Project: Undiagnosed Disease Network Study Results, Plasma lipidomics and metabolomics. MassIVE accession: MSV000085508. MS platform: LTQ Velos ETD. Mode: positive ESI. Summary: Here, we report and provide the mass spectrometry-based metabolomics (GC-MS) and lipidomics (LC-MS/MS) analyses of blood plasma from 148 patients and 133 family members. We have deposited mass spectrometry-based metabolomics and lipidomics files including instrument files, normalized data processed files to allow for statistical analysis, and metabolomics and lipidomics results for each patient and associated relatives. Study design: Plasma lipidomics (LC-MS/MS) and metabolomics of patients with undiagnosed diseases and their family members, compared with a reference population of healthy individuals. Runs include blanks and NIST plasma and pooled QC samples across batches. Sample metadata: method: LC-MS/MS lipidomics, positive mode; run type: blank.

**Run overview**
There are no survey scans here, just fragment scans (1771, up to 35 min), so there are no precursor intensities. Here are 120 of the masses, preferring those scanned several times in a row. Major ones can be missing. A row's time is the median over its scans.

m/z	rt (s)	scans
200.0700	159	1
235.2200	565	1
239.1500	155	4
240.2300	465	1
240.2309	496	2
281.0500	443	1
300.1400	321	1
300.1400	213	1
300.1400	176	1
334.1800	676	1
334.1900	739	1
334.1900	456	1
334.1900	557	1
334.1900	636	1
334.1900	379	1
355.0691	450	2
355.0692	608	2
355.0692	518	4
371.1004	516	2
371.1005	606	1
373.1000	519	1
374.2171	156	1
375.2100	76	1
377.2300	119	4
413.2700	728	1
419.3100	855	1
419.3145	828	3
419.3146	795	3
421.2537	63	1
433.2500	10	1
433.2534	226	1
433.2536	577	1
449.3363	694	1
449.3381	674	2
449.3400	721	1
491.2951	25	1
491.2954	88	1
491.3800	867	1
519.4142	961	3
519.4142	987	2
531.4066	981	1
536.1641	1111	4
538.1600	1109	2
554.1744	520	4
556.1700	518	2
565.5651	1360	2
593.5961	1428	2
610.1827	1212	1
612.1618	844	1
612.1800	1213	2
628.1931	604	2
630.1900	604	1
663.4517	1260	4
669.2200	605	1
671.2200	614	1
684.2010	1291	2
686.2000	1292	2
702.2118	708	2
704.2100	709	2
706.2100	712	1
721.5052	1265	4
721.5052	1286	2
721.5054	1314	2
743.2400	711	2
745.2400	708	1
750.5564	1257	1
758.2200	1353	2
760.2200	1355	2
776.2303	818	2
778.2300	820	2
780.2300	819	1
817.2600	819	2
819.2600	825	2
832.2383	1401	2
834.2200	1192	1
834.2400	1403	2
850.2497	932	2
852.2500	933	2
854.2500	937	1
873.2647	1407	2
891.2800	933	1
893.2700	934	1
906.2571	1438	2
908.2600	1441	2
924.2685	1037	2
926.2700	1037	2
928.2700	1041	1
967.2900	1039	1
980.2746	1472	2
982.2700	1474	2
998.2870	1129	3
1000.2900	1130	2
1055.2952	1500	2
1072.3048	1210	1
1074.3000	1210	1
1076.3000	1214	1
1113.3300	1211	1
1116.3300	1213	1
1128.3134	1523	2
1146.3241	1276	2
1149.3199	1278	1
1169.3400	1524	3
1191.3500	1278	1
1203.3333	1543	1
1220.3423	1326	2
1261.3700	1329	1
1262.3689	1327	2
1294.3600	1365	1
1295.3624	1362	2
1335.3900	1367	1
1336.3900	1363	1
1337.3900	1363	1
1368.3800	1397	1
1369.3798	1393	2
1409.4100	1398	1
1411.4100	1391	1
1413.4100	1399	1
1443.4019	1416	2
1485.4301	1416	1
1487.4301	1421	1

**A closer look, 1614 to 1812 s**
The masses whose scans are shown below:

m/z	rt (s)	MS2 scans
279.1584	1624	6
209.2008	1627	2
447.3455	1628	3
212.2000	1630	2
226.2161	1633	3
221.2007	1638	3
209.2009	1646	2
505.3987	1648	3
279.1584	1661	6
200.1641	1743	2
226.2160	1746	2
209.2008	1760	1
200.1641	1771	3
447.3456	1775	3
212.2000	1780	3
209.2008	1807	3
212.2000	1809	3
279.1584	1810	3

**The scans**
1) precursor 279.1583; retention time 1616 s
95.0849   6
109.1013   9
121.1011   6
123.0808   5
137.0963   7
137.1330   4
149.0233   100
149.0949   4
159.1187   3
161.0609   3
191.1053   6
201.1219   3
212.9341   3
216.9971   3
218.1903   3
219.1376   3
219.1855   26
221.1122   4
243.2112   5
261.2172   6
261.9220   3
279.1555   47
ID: C16H23O4+; most likely C16H22O4 as [M+H]+. No structure assigned. Confidence 0.95.
Assigned peaks:
  95.0849 C7H11+
  109.1013 C8H13+
  121.1011 C9H13+
  123.0808 C8H11O+
  137.0963 C9H13O+
  149.0233 C8H5O3+
  149.0949 C10H13O+
  191.1053 C12H15O2+ (loss of C4H8O2)

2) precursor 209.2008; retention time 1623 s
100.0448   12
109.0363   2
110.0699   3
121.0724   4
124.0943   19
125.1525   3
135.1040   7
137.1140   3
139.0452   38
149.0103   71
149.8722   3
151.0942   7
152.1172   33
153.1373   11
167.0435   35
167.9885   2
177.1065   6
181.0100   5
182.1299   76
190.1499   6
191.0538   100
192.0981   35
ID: Ion formula probably C13H25N2+. This scan alone may not settle the call. Much of the strong signal is not assigned to this ion.

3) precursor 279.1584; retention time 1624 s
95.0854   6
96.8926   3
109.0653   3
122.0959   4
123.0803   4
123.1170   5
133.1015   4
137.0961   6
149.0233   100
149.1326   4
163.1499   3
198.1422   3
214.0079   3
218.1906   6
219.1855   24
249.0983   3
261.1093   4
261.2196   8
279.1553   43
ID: C16H23O4+; most likely C16H22O4 as [M+H]+. No structure assigned. Confidence 0.92.
Chance of each structure for C16H22O4 [M+H]+:
  11% Dibutyl phthalate, CCCCOC(=O)c1ccccc1C(=O)OCCCC
  4% Diisobutyl phthalate, CC(C)COC(=O)c1ccccc1C(=O)OCC(C)C
  3% Octyl hydrogen phthalate, CCCCCCCCOC(=O)c1ccccc1C(=O)O
  82% none of these
Assigned peaks:
  95.0854 C7H11+
  123.0803 C8H11O+
  123.1170 C9H15+
  137.0961 C9H13O+
  149.0233 C8H5O3+

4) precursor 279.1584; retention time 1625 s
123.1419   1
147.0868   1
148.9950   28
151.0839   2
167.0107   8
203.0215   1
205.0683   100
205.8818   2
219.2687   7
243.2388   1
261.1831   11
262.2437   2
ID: The ion is C16H23O4+. This scan alone may not settle the call. Much of the strong signal is not assigned to this ion.

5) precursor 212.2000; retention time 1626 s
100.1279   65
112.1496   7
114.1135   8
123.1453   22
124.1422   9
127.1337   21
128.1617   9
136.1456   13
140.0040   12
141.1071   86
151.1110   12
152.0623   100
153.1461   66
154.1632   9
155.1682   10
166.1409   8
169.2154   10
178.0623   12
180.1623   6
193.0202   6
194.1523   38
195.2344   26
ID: Ion formula probably C13H26NO+. This scan alone may not settle the call. Much of the strong signal is not assigned to this ion.

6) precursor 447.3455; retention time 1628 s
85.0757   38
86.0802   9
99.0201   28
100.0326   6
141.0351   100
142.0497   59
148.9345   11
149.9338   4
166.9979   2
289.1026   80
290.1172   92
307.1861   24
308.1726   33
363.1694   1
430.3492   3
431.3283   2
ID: Ion formula probably C28H47O4+. This scan alone may not settle the call. Much of the strong signal is not assigned to this ion.

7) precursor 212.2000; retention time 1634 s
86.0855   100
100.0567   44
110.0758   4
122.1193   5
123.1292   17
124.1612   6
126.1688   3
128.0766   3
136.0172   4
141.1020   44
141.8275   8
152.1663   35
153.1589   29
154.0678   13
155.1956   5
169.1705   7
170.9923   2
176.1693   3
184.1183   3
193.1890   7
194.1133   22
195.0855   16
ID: Ion formula probably C13H26NO+. Much of the strong signal is not assigned to this ion.

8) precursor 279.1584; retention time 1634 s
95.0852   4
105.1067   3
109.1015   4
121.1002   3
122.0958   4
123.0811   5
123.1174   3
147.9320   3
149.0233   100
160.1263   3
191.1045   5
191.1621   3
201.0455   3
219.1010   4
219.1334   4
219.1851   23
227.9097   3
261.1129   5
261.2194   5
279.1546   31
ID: C16H23O4+; most likely C16H22O4 as [M+H]+. No structure assigned. Confidence 0.96. Likely class: Benzene and substituted derivatives.
Assigned peaks:
  109.1015 C8H13+
  123.0811 C8H11O+
  149.0233 C8H5O3+

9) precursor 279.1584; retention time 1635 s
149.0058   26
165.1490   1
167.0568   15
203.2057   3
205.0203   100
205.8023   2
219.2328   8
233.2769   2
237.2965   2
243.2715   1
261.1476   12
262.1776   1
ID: The ion is C16H23O4+. This scan alone may not settle the call. Much of the strong signal is not assigned to this ion.

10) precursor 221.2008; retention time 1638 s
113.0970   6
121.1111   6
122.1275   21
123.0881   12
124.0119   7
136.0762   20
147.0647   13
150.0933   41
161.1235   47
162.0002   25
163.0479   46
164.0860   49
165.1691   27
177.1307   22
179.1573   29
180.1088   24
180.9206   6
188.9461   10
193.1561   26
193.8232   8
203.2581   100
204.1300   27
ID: No confident match or formula.

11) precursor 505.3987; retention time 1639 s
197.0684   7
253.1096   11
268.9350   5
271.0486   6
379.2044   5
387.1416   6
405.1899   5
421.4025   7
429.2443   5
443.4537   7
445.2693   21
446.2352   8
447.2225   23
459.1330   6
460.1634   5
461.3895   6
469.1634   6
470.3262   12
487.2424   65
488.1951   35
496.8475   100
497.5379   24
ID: Ion formula probably C30H53N2O4+. This scan alone may not settle the call. Much of the strong signal is not assigned to this ion.

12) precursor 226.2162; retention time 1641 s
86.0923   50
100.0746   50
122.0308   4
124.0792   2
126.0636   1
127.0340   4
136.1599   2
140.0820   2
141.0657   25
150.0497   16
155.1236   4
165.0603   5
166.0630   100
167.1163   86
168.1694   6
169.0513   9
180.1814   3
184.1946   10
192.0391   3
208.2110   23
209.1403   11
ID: Ion formula probably C14H28NO+. Much of the strong signal is not assigned to this ion.

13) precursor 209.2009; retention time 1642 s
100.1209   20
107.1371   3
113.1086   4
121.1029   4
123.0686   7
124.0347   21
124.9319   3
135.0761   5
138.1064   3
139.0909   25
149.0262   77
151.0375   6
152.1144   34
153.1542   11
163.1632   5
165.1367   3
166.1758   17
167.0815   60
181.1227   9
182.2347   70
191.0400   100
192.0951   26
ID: The ion is C13H25N2+. This scan alone may not settle the call. Much of the strong signal is not assigned to this ion.

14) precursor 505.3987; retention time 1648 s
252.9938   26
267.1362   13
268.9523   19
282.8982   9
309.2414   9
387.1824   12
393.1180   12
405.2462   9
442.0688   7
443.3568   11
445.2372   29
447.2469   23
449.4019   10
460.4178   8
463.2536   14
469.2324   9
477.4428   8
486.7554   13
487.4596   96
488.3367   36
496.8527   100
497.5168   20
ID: Ion formula probably C30H53N2O4+. This scan alone may not settle the call. Much of the strong signal is not assigned to this ion.

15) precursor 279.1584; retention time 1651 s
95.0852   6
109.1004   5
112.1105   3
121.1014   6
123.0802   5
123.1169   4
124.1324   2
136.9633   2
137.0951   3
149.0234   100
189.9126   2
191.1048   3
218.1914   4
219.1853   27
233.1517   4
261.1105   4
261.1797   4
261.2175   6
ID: C16H23O4+; most likely C16H22O4 as [M+H]+. No structure assigned. Confidence 0.97. Likely class: Benzene and substituted derivatives.
Assigned peaks:
  95.0852 C7H11+
  109.1004 C8H13+
  121.1014 C9H13+
  123.0802 C8H11O+
  123.1169 C9H15+
  149.0234 C8H5O3+

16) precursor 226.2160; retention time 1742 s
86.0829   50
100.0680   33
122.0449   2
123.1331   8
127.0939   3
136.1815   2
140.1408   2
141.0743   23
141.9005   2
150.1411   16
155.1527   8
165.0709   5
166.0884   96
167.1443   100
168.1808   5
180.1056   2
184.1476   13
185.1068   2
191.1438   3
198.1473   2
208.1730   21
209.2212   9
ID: Ion formula probably C14H28NO+. Much of the strong signal is not assigned to this ion.

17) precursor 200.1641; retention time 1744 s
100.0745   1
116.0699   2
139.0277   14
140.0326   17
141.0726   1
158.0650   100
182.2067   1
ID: Ion formula probably C11H22NO2+. Much of the strong signal is not assigned to this ion.

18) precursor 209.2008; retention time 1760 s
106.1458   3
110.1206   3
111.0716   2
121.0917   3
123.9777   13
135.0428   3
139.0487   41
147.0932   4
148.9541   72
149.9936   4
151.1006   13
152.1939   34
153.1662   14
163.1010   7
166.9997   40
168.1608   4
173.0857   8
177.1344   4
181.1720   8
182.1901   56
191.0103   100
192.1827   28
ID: The ion is C13H25N2+. This scan alone may not settle the call. Much of the strong signal is not assigned to this ion.

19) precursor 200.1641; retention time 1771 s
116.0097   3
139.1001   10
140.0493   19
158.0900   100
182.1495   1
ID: Ion formula probably C11H22NO2+. Much of the strong signal is not assigned to this ion.

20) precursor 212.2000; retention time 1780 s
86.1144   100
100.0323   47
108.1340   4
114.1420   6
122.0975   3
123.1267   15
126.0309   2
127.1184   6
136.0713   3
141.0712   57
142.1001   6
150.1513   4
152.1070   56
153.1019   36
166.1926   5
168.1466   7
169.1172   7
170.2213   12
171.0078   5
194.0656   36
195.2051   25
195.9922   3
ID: Ion formula probably C13H26NO+. Much of the strong signal is not assigned to this ion.

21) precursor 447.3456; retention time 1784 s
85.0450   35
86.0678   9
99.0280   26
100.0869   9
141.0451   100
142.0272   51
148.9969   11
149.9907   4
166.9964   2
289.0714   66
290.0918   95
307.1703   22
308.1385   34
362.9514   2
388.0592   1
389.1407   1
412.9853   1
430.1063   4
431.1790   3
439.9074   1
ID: Ion formula probably C28H47O4+. This scan alone may not settle the call. Much of the strong signal is not assigned to this ion.

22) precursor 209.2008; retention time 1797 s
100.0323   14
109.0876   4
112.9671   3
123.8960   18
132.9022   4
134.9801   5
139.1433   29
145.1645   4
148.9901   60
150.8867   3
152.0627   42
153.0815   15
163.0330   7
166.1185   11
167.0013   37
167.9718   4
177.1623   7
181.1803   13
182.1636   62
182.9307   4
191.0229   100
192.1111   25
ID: Ion formula probably C13H25N2+. This scan alone may not settle the call. Much of the strong signal is not assigned to this ion.

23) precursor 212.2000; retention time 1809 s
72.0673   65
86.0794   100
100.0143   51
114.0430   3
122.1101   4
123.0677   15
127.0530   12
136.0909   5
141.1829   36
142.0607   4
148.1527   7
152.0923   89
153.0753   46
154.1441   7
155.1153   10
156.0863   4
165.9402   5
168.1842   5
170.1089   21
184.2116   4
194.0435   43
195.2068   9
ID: Ion formula probably C13H26NO+. This scan alone may not settle the call. Much of the strong signal is not assigned to this ion.

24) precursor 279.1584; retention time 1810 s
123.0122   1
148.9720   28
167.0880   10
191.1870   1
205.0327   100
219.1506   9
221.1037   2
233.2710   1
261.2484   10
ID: The ion is C16H23O4+. This scan alone may not settle the call. Much of the strong signal is not assigned to this ion.

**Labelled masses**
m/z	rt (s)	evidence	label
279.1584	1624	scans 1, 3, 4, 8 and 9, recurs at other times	probably C16H22O4 [M+H]+ (perhaps background, or a peak's tail)
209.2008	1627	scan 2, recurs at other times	tentatively C13H25N2+ (the spectrum may be mixed) (perhaps background, or a peak's tail)
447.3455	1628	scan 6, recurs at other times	tentatively C28H47O4+ (the spectrum may be mixed) (perhaps background, or a peak's tail)
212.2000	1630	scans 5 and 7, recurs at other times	tentatively C13H26NO+ (the spectrum may be mixed) (perhaps background, or a peak's tail)
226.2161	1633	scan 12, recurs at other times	tentatively C14H28NO+ (the spectrum may be mixed) (perhaps background, or a peak's tail)
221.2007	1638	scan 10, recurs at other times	unlabelled (perhaps background, or a peak's tail)
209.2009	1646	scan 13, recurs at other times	probably C13H25N2+ (the spectrum may be mixed) (perhaps background, or a peak's tail)
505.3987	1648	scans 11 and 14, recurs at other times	tentatively C30H53N2O4+ (the spectrum may be mixed) (perhaps background, or a peak's tail)
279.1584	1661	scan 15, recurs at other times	probably C16H22O4 [M+H]+ (perhaps background, or a peak's tail)
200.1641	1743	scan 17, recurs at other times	tentatively C11H22NO2+ (the spectrum may be mixed) (perhaps background, or a peak's tail)
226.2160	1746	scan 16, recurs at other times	tentatively C14H28NO+ (the spectrum may be mixed) (perhaps background, or a peak's tail)
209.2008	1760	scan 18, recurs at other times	probably C13H25N2+ (the spectrum may be mixed) (perhaps background, or a peak's tail)
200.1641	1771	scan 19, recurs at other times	tentatively C11H22NO2+ (the spectrum may be mixed) (perhaps background, or a peak's tail)
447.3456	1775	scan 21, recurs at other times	tentatively C28H47O4+ (the spectrum may be mixed) (perhaps background, or a peak's tail)
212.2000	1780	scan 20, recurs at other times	tentatively C13H26NO+ (the spectrum may be mixed) (perhaps background, or a peak's tail)
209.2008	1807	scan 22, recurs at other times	tentatively C13H25N2+ (the spectrum may be mixed) (perhaps background, or a peak's tail)
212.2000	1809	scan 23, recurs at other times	tentatively C13H26NO+ (the spectrum may be mixed) (perhaps background, or a peak's tail)
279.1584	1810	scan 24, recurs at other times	probably C16H23O4+ (the spectrum may be mixed) (perhaps background, or a peak's tail)